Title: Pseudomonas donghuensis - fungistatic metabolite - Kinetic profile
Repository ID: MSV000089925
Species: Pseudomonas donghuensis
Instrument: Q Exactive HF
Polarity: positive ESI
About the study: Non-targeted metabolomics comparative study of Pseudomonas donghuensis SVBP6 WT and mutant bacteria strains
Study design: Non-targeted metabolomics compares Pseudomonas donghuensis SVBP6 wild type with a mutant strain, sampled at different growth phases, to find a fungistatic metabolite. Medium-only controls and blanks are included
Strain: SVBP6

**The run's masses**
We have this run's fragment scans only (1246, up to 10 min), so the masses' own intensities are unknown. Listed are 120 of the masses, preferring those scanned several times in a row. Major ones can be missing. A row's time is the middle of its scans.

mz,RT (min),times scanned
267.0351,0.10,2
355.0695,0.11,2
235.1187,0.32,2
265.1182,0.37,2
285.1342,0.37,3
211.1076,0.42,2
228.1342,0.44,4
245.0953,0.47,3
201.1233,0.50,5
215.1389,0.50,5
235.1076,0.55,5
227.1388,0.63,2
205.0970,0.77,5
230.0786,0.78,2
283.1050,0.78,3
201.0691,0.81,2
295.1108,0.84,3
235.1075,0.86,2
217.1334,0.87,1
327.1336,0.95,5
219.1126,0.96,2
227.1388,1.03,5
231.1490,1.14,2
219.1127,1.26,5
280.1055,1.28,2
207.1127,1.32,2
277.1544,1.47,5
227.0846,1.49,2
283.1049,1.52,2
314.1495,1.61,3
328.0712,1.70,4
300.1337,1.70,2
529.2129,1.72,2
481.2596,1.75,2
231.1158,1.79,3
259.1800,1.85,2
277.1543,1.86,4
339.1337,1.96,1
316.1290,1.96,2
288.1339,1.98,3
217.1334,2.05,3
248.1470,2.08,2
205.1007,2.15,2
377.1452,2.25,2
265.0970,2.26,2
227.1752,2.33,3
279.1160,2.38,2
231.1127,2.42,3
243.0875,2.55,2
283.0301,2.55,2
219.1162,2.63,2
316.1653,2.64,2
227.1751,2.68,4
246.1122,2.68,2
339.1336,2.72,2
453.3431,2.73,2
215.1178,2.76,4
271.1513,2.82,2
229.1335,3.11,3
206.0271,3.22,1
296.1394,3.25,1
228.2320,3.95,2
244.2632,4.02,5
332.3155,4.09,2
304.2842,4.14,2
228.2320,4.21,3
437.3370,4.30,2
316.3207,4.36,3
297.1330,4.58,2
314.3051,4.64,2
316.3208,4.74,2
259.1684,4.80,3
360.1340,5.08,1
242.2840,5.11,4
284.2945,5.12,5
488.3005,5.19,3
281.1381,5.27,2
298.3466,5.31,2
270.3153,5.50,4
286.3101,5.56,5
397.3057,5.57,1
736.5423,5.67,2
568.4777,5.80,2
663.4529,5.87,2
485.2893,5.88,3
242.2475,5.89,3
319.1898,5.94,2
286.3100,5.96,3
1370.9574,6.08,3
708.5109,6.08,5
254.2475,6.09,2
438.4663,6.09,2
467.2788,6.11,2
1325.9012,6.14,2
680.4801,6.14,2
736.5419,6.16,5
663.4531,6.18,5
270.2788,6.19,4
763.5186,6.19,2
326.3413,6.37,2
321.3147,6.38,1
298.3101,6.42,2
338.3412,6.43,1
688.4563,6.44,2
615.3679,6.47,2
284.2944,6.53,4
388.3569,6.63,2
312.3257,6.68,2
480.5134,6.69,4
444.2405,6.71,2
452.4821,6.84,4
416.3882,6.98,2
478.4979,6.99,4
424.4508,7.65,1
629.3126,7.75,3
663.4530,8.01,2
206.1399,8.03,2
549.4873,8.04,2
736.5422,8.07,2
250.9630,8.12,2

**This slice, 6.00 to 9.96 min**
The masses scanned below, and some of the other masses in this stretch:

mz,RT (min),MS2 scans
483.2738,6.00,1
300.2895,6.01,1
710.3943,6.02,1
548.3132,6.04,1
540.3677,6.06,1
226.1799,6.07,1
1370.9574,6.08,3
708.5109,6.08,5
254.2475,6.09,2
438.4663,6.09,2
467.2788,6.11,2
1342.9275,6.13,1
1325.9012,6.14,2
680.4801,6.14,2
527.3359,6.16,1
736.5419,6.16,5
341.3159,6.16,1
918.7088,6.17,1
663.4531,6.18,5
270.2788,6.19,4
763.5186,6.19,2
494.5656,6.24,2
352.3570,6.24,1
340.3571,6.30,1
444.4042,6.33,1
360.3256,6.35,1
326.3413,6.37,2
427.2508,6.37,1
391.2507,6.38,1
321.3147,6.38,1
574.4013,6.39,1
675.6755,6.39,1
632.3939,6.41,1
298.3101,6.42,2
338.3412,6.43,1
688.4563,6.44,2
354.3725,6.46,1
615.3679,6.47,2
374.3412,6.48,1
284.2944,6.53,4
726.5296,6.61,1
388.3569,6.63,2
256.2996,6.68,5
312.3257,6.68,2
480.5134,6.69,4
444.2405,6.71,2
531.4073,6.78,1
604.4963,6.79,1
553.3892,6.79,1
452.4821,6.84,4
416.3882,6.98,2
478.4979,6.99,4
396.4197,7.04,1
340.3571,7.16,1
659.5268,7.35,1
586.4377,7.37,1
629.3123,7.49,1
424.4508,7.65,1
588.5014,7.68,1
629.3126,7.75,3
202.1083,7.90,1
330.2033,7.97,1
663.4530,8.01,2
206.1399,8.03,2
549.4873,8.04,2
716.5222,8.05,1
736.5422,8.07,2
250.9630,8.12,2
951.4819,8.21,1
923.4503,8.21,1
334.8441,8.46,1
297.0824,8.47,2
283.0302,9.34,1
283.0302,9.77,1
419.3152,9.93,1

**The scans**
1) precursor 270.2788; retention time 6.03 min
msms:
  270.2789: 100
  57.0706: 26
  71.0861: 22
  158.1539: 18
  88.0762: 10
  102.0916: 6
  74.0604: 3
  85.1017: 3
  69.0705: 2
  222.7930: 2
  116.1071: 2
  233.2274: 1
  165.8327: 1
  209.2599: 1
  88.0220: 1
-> C17H36NO+; most likely C17H35NO as [M+H]+. No structure assigned.
Structure candidates for C17H35NO [M+H]+, most likely first: N,N-bis(2-ethylhexyl)formamide, CCCCC(CC)CN(C=O)CC(CC)CCCC, p=0.28 | N,N-dioctylformamide, CCCCCCCCN(C=O)CCCCCCCC, p=0.06 | N-octylnonanamide, CCCCCCCCNC(=O)CCCCCCCC, p=0.04 | other, p=0.62
Peak formulas, by exact mass: 270.2789: C17H36NO+ precursor | 158.1539: C9H20NO+ | 116.1071: C6H14NO+ | 102.0916: C5H12NO+ | 88.0762: C4H10NO+ | 85.1017: C6H13+ | 74.0604: C3H8NO+ | 71.0861: C5H11+ | 69.0705: C5H9+ | 57.0706: C4H9+

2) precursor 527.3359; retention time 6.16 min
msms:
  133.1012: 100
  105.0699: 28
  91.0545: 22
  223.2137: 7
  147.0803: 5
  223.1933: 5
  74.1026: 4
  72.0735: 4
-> Ion formula probably C32H47O6+.
Peak formulas, by exact mass: 147.0803: C10H11O+ | 133.1012: C10H13+ | 105.0699: C8H9+ | 91.0545: C7H7+

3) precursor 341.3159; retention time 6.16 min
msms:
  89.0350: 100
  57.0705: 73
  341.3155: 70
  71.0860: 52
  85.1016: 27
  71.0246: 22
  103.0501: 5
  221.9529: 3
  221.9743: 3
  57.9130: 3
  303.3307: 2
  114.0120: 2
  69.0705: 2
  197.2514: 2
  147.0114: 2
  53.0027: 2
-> C20H41N2O2+; most likely C20H40N2O2 as [M+H]+. No structure assigned.
Peak formulas, by exact mass: 341.3155: C20H41N2O2+ precursor | 103.0501: C3H7N2O2+ | 89.0350: C2H5N2O2+ | 85.1016: C6H13+ | 71.0860: C5H11+ | 71.0246: C2H3N2O+ | 57.0705: C4H9+

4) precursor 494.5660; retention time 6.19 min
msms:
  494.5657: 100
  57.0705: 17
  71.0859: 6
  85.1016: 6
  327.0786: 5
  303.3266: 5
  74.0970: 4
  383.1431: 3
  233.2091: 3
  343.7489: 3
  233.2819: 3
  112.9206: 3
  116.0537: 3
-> Ion formula probably C34H72N+. Likely class: Organonitrogen compounds.
Peak formulas, by exact mass: 494.5657: C34H72N+ precursor | 85.1016: C6H13+ | 74.0970: C4H12N+ | 71.0859: C5H11+ | 57.0705: C4H9+

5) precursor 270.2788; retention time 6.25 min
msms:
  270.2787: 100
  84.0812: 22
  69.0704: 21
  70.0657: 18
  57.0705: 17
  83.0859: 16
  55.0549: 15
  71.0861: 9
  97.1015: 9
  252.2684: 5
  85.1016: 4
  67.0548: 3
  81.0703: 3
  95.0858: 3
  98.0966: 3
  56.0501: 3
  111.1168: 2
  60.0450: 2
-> The ion is C17H36NO+.
Peak formulas, by exact mass: 270.2787: C17H36NO+ precursor | 252.2684: C17H34N+ (loss of H2O) | 111.1168: C8H15+ | 98.0966: C6H12N+ | 97.1015: C7H13+ | 95.0858: C7H11+ | 85.1016: C6H13+ | 84.0812: C5H10N+ | 83.0859: C6H11+ | 81.0703: C6H9+ | 71.0861: C5H11+ | 70.0657: C4H8N+ | 69.0704: C5H9+ | 67.0548: C5H7+ | 60.0450: C2H6NO+ | 57.0705: C4H9+ | 56.0501: C3H6N+ | 55.0549: C4H7+

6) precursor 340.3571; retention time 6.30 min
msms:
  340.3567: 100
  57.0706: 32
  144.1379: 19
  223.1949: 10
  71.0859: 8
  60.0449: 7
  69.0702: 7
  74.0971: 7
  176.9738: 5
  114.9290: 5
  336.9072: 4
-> The ion is C22H46NO+.
Structure candidates for C22H45NO [M+H]+, most likely first: Docosanamide, CCCCCCCCCCCCCCCCCCCCCC(N)=O, p=0.27 | N-tetradecyloctanamide, CCCCCCCCCCCCCCNC(=O)CCCCCCC, p=0.07 | other, p=0.66
Peak formulas, by exact mass: 340.3567: C22H46NO+ precursor | 144.1379: C8H18NO+ | 74.0971: C4H12N+ | 71.0859: C5H11+ | 69.0702: C5H9+ | 60.0449: C2H6NO+ | 57.0706: C4H9+

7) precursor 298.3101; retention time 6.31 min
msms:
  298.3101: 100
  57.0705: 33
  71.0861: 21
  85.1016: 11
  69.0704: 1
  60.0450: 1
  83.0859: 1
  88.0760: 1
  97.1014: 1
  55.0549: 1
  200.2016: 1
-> The ion is C19H40NO+.
Peak formulas, by exact mass: 298.3101: C19H40NO+ precursor | 85.1016: C6H13+ | 71.0861: C5H11+ | 57.0705: C4H9+

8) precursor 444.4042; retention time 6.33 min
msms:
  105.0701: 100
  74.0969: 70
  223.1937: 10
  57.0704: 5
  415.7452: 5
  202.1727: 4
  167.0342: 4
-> Ion formula probably C26H54NO4+.
Peak formulas, by exact mass: 105.0701: C8H9+ | 74.0969: C4H12N+ | 57.0704: C4H9+

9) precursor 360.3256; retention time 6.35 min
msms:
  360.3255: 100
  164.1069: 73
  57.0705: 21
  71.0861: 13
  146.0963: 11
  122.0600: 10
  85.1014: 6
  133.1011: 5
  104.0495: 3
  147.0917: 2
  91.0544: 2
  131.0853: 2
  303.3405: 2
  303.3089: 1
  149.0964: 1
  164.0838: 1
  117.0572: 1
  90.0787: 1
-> The ion is C24H42NO+.
Peak formulas, by exact mass: 360.3255: C24H42NO+ precursor | 164.1069: C10H14NO+ | 146.0963: C10H12N+ | 133.1011: C10H13+ | 122.0600: C7H8NO+ | 85.1014: C6H13+ | 71.0861: C5H11+ | 57.0705: C4H9+

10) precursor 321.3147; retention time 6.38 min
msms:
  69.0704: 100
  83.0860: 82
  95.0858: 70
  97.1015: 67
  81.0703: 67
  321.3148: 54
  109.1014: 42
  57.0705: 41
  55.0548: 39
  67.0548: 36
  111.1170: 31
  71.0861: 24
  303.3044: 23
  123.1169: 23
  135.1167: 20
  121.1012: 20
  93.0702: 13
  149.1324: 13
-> The ion is C22H41O+. May be an in-source fragment.
Peak formulas, by exact mass: 321.3148: C22H41O+ precursor | 303.3044: C22H39+ (loss of H2O) | 149.1324: C11H17+ | 135.1167: C10H15+ | 123.1169: C9H15+ | 121.1012: C9H13+ | 111.1170: C8H15+ | 109.1014: C8H13+ | 97.1015: C7H13+ | 95.0858: C7H11+ | 93.0702: C7H9+ | 83.0860: C6H11+ | 81.0703: C6H9+ | 71.0861: C5H11+ | 69.0704: C5H9+ | 67.0548: C5H7+ | 57.0705: C4H9+ | 55.0548: C4H7+

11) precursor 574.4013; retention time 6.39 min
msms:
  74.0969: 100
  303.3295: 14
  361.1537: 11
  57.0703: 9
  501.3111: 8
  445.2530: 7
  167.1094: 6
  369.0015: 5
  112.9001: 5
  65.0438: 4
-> Low-mass fragments fit 74.0969 C4H12N+, 57.0703 C4H9+.

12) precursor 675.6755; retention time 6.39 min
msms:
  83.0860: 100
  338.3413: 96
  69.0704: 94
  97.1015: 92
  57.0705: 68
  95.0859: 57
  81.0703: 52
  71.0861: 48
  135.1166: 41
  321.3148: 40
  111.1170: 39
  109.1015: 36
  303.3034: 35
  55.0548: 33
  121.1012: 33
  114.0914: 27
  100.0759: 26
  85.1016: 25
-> The ion is C44H87N2O2+. Likely class: Fatty Acyls.
Peak formulas, by exact mass: 338.3413: C22H44NO+ | 321.3148: C22H41O+ | 135.1166: C10H15+ | 121.1012: C9H13+ | 114.0914: C6H12NO+ | 111.1170: C8H15+ | 109.1015: C8H13+ | 100.0759: C5H10NO+ | 97.1015: C7H13+ | 95.0859: C7H11+ | 85.1016: C6H13+ | 83.0860: C6H11+ | 81.0703: C6H9+ | 71.0861: C5H11+ | 69.0704: C5H9+ | 57.0705: C4H9+ | 55.0548: C4H7+

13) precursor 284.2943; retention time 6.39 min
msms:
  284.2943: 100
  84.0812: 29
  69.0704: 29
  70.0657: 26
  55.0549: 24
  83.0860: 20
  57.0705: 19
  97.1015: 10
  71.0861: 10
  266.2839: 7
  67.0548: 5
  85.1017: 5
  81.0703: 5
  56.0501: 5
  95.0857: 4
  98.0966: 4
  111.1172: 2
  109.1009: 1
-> C18H38NO+; most likely C18H37NO as [M+H]+. No structure assigned.
Structure candidates for C18H37NO [M+H]+, most likely first: N-octadecylidenehydroxylamine, CCCCCCCCCCCCCCCCCC=NO, p=0.18 | other, p=0.82
Peak formulas, by exact mass: 284.2943: C18H38NO+ precursor | 266.2839: C18H36N+ (loss of H2O) | 111.1172: C8H15+ | 109.1009: C8H13+ | 98.0966: C6H12N+ | 97.1015: C7H13+ | 95.0857: C7H11+ | 85.1017: C6H13+ | 84.0812: C5H10N+ | 83.0860: C6H11+ | 81.0703: C6H9+ | 71.0861: C5H11+ | 70.0657: C4H8N+ | 69.0704: C5H9+ | 67.0548: C5H7+ | 57.0705: C4H9+ | 56.0501: C3H6N+ | 55.0549: C4H7+

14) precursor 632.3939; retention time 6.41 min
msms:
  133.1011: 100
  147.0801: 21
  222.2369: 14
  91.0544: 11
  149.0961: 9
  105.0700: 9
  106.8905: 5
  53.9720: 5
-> Formula candidates: C39H54NO6+, score 0.69. Assuming C39H54NO6+: peaks explained: 149.0961 C10H13O+, 147.0801 C10H11O+, 133.1011 C10H13+, 105.0700 C8H9+, 91.0544 C7H7+.

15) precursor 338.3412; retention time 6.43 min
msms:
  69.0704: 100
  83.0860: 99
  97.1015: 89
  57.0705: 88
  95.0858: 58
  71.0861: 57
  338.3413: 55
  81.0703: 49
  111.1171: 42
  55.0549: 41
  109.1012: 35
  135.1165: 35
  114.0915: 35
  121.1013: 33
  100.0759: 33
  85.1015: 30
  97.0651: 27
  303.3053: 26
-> The ion is C22H44NO+. May be an in-source fragment.
Peak formulas, by exact mass: 338.3413: C22H44NO+ precursor | 303.3053: C22H39+ (loss of H2O + NH3) | 135.1165: C10H15+ | 121.1013: C9H13+ | 114.0915: C6H12NO+ | 111.1171: C8H15+ | 109.1012: C8H13+ | 100.0759: C5H10NO+ | 97.1015: C7H13+ | 97.0651: C6H9O+ | 95.0858: C7H11+ | 85.1015: C6H13+ | 83.0860: C6H11+ | 81.0703: C6H9+ | 71.0861: C5H11+ | 69.0704: C5H9+ | 57.0705: C4H9+ | 55.0549: C4H7+

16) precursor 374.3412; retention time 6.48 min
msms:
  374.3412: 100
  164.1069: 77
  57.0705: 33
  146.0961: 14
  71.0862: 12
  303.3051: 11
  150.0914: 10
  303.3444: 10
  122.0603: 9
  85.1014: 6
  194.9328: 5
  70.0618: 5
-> C25H44NO+; most likely C25H43NO as [M+H]+. No structure assigned.
Peak formulas, by exact mass: 374.3412: C25H44NO+ precursor | 303.3051: C22H39+ (loss of C3H5NO) | 164.1069: C10H14NO+ | 150.0914: C9H12NO+ | 146.0961: C10H12N+ | 122.0603: C7H8NO+ | 85.1014: C6H13+ | 71.0862: C5H11+ | 57.0705: C4H9+

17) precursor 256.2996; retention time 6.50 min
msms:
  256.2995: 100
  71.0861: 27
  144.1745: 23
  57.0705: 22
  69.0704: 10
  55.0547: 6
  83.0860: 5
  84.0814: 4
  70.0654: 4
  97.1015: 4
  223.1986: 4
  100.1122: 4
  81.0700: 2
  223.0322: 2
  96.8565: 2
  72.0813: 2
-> The ion is C17H38N+. Likely class: Organonitrogen compounds.
Peak formulas, by exact mass: 256.2995: C17H38N+ precursor | 144.1745: C9H22N+ | 100.1122: C6H14N+ | 97.1015: C7H13+ | 83.0860: C6H11+ | 72.0813: C4H10N+ | 71.0861: C5H11+ | 69.0704: C5H9+ | 57.0705: C4H9+ | 55.0547: C4H7+

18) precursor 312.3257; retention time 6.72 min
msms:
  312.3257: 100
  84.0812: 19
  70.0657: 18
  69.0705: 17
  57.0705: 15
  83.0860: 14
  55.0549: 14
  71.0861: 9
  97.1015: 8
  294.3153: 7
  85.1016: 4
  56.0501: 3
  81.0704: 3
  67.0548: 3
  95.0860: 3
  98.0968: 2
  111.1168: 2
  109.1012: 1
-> C20H42NO+; most likely C20H41NO as [M+H]+. No structure assigned.
Peak formulas, by exact mass: 312.3257: C20H42NO+ precursor | 294.3153: C20H40N+ (loss of H2O) | 111.1168: C8H15+ | 109.1012: C8H13+ | 98.0968: C6H12N+ | 97.1015: C7H13+ | 95.0860: C7H11+ | 85.1016: C6H13+ | 84.0812: C5H10N+ | 83.0860: C6H11+ | 81.0704: C6H9+ | 71.0861: C5H11+ | 70.0657: C4H8N+ | 69.0705: C5H9+ | 67.0548: C5H7+ | 57.0705: C4H9+ | 56.0501: C3H6N+ | 55.0549: C4H7+

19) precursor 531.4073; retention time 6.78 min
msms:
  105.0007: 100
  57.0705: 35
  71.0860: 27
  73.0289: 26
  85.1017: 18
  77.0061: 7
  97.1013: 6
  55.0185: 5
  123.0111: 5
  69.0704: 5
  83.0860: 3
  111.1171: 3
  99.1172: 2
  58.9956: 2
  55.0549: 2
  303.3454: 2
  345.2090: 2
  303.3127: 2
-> [M+H]+ of C30H58O5S; probably CCCCCCCCCCCCOC(=O)CCSCCC(=O)OCCCCCCC(O)CCCCC or a near isomer. Likely class: Carboxylic acids and derivatives.
Peak formulas, by exact mass: 123.0111: C3H7O3S+ | 105.0007: C3H5O2S+ | 97.1013: C7H13+ | 85.1017: C6H13+ | 77.0061: C2H5OS+ | 73.0289: C3H5O2+ | 71.0860: C5H11+ | 69.0704: C5H9+ | 57.0705: C4H9+ | 55.0185: C3H3O+

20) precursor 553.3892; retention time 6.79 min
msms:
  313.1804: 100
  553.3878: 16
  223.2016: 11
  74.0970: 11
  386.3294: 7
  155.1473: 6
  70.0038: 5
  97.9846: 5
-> Appears at about the same time as scan 19, and the two masses fit one molecule, C30H58O5S, as [M+H]+ there and [M+Na]+ here. [M+Na]+ of C30H58O5S; probably CCCCCCCCCCCCOC(=O)CCSCCC(=O)OCCCCCCC(O)CCCCC or a near isomer. Likely class: Carboxylic acids and derivatives. Another ion of the same compound would help confirm this.
Peak formulas, by exact mass: 553.3878: C30H58NaO5S+ precursor | 313.1804: C15H30NaO3S+

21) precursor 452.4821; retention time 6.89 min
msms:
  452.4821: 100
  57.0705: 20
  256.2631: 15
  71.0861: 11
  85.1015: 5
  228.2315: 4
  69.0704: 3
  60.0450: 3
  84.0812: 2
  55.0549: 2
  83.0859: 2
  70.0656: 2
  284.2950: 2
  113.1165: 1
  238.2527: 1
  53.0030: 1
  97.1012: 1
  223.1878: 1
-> C30H62NO+; most likely C30H61NO as [M+H]+. No structure assigned.
Structure candidates for C30H61NO [M+H]+, most likely first: N,N-di(tetradecyl)acetamide, CCCCCCCCCCCCCCN(CCCCCCCCCCCCCC)C(C)=O, p=0.07 | N-pentadecyl-N-tetradecylformamide, CCCCCCCCCCCCCCCN(C=O)CCCCCCCCCCCCCC, p=0.04 | N-tetradecylhexadecanamide, CCCCCCCCCCCCCCCC(=O)NCCCCCCCCCCCCCC, p=0.04 | other, p=0.85
Peak formulas, by exact mass: 452.4821: C30H62NO+ precursor | 284.2950: C18H38NO+ | 256.2631: C16H34NO+ | 238.2527: C16H32N+ | 228.2315: C14H30NO+ | 97.1012: C7H13+ | 85.1015: C6H13+ | 84.0812: C5H10N+ | 83.0859: C6H11+ | 71.0861: C5H11+ | 70.0656: C4H8N+ | 69.0704: C5H9+ | 60.0450: C2H6NO+ | 57.0705: C4H9+ | 55.0549: C4H7+

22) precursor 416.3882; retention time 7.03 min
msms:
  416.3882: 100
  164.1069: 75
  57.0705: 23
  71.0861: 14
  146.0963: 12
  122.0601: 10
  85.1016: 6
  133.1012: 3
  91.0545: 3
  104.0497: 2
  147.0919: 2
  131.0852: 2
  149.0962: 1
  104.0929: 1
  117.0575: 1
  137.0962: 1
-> C28H50NO+; most likely C28H49NO as [M+H]+. No structure assigned.
Peak formulas, by exact mass: 416.3882: C28H50NO+ precursor | 164.1069: C10H14NO+ | 146.0963: C10H12N+ | 133.1012: C10H13+ | 122.0601: C7H8NO+ | 85.1016: C6H13+ | 71.0861: C5H11+ | 57.0705: C4H9+

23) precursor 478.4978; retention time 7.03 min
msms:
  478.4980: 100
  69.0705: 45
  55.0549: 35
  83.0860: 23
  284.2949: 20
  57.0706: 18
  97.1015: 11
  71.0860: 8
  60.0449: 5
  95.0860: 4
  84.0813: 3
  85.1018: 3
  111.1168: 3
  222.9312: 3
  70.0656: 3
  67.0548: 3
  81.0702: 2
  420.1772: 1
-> The ion is C32H64NO+.
Peak formulas, by exact mass: 478.4980: C32H64NO+ precursor | 284.2949: C18H38NO+ | 111.1168: C8H15+ | 97.1015: C7H13+ | 95.0860: C7H11+ | 85.1018: C6H13+ | 84.0813: C5H10N+ | 83.0860: C6H11+ | 81.0702: C6H9+ | 71.0860: C5H11+ | 70.0656: C4H8N+ | 69.0705: C5H9+ | 67.0548: C5H7+ | 60.0449: C2H6NO+ | 57.0706: C4H9+ | 55.0549: C4H7+

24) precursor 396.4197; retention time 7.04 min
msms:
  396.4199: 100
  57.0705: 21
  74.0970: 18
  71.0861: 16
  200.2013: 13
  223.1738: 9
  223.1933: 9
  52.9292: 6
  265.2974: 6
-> C26H54NO+; most likely C26H53NO as [M+H]+. No structure assigned. Likely class: Fatty Acyls.
Structure candidates for C26H53NO [M+H]+, most likely first: N-tetradecyldodecanamide, CCCCCCCCCCCCCCNC(=O)CCCCCCCCCCC, p=0.21 | N,N-dibutyloctadecanamide, CCCCCCCCCCCCCCCCCC(=O)N(CCCC)CCCC, p=0.06 | other, p=0.73
Peak formulas, by exact mass: 396.4199: C26H54NO+ precursor | 200.2013: C12H26NO+ | 74.0970: C4H12N+ | 71.0861: C5H11+ | 57.0705: C4H9+

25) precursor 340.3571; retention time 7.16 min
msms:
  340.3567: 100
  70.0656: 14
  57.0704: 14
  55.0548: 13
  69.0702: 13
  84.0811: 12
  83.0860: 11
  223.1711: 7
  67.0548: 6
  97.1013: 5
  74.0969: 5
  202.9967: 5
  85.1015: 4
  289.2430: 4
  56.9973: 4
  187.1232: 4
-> C22H46NO+; most likely C22H45NO as [M+H]+. No structure assigned.
Peak formulas, by exact mass: 340.3567: C22H46NO+ precursor | 97.1013: C7H13+ | 85.1015: C6H13+ | 84.0811: C5H10N+ | 83.0860: C6H11+ | 74.0969: C4H12N+ | 70.0656: C4H8N+ | 69.0702: C5H9+ | 67.0548: C5H7+ | 57.0704: C4H9+ | 55.0548: C4H7+

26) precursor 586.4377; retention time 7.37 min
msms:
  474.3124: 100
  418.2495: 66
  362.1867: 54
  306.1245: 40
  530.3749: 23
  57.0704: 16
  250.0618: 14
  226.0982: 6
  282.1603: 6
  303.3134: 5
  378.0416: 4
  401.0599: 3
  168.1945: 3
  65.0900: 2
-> C36H61NO3P+; most likely C36H60NO3P as [M+H]+. No structure assigned.

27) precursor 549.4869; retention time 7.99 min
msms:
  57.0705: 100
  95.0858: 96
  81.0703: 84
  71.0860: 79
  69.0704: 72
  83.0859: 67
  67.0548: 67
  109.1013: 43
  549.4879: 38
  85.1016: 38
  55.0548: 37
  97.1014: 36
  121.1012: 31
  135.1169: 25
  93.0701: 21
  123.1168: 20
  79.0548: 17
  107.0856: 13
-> C35H65O4+; most likely C35H66O5 as [M+H-H2O]+. No structure assigned. Likely class: Glycerolipids.
Peak formulas, by exact mass: 549.4879: C35H65O4+ precursor | 135.1169: C10H15+ | 123.1168: C9H15+ | 121.1012: C9H13+ | 109.1013: C8H13+ | 107.0856: C8H11+ | 97.1014: C7H13+ | 95.0858: C7H11+ | 93.0701: C7H9+ | 85.1016: C6H13+ | 83.0859: C6H11+ | 81.0703: C6H9+ | 79.0548: C6H7+ | 71.0860: C5H11+ | 69.0704: C5H9+ | 67.0548: C5H7+ | 57.0705: C4H9+ | 55.0548: C4H7+

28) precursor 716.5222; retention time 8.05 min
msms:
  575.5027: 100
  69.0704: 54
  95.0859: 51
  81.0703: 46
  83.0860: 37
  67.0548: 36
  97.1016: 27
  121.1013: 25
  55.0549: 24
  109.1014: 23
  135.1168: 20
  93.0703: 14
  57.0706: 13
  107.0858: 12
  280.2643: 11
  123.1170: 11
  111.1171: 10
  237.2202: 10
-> phosphatidylethanolamine; PE 34:2; C39H74NO8P; [M+H]+.
Peak formulas, by exact mass: 575.5027: C37H67O4+ | 280.2643: C18H34NO+ | 135.1168: C10H15+ | 123.1170: C9H15+ | 121.1013: C9H13+ | 111.1171: C8H15+ | 109.1014: C8H13+ | 107.0858: C8H11+ | 97.1016: C7H13+ | 95.0859: C7H11+ | 93.0703: C7H9+ | 83.0860: C6H11+ | 81.0703: C6H9+ | 69.0704: C5H9+ | 67.0548: C5H7+ | 57.0706: C4H9+ | 55.0549: C4H7+

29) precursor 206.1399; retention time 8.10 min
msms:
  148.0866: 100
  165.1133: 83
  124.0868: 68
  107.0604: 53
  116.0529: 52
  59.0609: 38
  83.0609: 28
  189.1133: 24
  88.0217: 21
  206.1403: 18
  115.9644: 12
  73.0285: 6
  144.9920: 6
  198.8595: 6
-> The ion is C10H16N5+.
Peak formulas, by exact mass: 206.1403: C10H16N5+ precursor | 189.1133: C10H13N4+ (loss of NH3) | 165.1133: C8H13N4+ (loss of C2H3N) | 148.0866: C8H10N3+ (loss of C2H6N2) | 124.0868: C6H10N3+ (loss of C4H6N2) | 107.0604: C6H7N2+ (loss of C4H9N3) | 83.0609: C4H7N2+ | 59.0609: C2H7N2+

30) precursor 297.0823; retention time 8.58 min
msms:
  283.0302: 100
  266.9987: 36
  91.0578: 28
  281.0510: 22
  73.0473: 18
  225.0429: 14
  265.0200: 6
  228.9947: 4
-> Probably not a sample metabolite as such: iron adduct ion, FeC10H25O4S+.

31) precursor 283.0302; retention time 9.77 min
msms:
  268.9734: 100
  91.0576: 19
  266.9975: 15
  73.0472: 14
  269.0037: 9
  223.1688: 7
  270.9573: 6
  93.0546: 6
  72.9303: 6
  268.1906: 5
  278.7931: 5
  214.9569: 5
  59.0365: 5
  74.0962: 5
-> Likely inorganic or metal-containing ion.

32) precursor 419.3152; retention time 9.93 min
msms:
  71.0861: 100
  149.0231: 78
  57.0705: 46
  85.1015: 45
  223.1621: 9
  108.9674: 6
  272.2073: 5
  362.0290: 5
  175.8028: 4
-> C26H43O4+; most likely C26H42O4 as [M+H]+. No structure assigned.
Peak formulas, by exact mass: 149.0231: C8H5O3+ | 85.1015: C6H13+ | 71.0861: C5H11+ | 57.0705: C4H9+

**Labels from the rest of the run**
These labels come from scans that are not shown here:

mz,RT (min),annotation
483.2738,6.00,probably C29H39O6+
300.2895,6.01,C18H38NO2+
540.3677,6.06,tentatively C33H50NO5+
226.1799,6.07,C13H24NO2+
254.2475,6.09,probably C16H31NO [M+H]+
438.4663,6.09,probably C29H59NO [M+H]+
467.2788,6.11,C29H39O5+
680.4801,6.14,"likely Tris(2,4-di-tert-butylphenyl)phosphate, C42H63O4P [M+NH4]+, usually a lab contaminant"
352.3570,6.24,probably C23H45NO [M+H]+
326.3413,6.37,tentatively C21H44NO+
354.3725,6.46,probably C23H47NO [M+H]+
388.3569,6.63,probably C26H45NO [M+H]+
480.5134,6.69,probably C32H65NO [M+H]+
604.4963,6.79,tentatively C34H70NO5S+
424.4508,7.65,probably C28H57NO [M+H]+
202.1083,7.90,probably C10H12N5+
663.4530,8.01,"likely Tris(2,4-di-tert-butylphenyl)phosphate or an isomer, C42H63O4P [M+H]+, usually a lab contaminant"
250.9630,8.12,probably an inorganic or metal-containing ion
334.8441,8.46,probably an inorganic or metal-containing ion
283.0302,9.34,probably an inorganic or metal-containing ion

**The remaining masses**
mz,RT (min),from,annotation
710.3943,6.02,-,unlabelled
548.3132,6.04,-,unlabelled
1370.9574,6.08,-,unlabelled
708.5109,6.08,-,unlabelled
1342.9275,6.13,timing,"probably [2M+NH4]+ of the molecule that gives 680.4801 (likely Tris(2,4-di-tert-butylphenyl)phosphate), usually a lab contaminant"
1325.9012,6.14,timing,"probably [2M+H]+ of the molecule that gives 680.4801 (likely Tris(2,4-di-tert-butylphenyl)phosphate), usually a lab contaminant"
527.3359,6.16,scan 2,tentatively C32H47O6+
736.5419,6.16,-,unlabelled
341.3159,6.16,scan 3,probably C20H40N2O2 [M+H]+
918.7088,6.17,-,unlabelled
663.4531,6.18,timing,"probably [M+H]+ of the molecule that gives 680.4801 (likely Tris(2,4-di-tert-butylphenyl)phosphate), usually a lab contaminant"
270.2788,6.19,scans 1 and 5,probably C17H35NO [M+H]+
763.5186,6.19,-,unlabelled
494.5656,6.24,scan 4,tentatively C34H72N+
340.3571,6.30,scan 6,C22H46NO+
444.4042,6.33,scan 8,tentatively C26H54NO4+
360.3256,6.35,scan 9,C24H42NO+
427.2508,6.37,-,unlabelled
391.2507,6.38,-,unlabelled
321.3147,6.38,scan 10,C22H41O+
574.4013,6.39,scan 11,unlabelled
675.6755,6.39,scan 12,C44H87N2O2+
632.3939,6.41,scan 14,unlabelled
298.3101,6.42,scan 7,C19H40NO+
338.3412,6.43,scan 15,C22H44NO+
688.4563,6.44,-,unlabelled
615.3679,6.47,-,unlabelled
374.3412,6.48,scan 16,probably C25H43NO [M+H]+
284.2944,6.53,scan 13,probably C18H37NO [M+H]+
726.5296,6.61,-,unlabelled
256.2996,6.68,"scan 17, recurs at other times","C17H38N+ (perhaps background, or a peak's tail)"
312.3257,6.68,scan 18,probably C20H41NO [M+H]+
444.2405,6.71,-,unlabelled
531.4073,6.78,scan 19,"likely CCCCCCCCCCCCOC(=O)CCSCCC(=O)OCCCCCCC(O)CCCCC or an isomer, C30H58O5S [M+H]+, usually a lab contaminant"
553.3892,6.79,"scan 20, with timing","probably [M+Na]+ of the molecule that gives 531.4073 (likely CCCCCCCCCCCCOC(=O)CCSCCC(=O)OCCCCCCC(O)CCCCC or an isomer), usually a lab contaminant"
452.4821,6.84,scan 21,probably C30H61NO [M+H]+
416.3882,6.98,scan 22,probably C28H49NO [M+H]+
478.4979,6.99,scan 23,C32H64NO+
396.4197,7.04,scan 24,probably C26H53NO [M+H]+
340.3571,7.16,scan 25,probably C22H45NO [M+H]+
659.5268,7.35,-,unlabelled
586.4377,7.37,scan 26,probably C36H60NO3P [M+H]+
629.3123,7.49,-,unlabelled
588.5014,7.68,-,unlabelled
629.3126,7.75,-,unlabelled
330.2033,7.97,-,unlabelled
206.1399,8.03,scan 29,C10H16N5+
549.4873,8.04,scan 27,probably C35H66O5 [M+H-H2O]+
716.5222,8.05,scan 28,"PE 34:2, C39H74NO8P [M+H]+"
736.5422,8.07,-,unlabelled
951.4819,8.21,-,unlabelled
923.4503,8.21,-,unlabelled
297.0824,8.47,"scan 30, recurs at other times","probably an iron adduct ion (perhaps background, or a peak's tail)"
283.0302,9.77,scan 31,probably an inorganic or metal-containing ion
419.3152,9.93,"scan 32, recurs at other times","probably C26H42O4 [M+H]+ (perhaps background, or a peak's tail)"

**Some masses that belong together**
- At 6.14 min, 4 masses probably come from one molecule, likely Tris(2,4-di-tert-butylphenyl)phosphate (C42H63O4P), usually a lab contaminant: 680.4801 [M+NH4]+, 663.4531 [M+H]+, 1325.9012 [2M+H]+ and 1342.9275 [2M+NH4]+.
- At 6.78 min, 2 masses probably come from one molecule, likely CCCCCCCCCCCCOC(=O)CCSCCC(=O)OCCCCCCC(O)CCCCC or an isomer (C30H58O5S), usually a lab contaminant: 531.4073 [M+H]+ and 553.3892 [M+Na]+.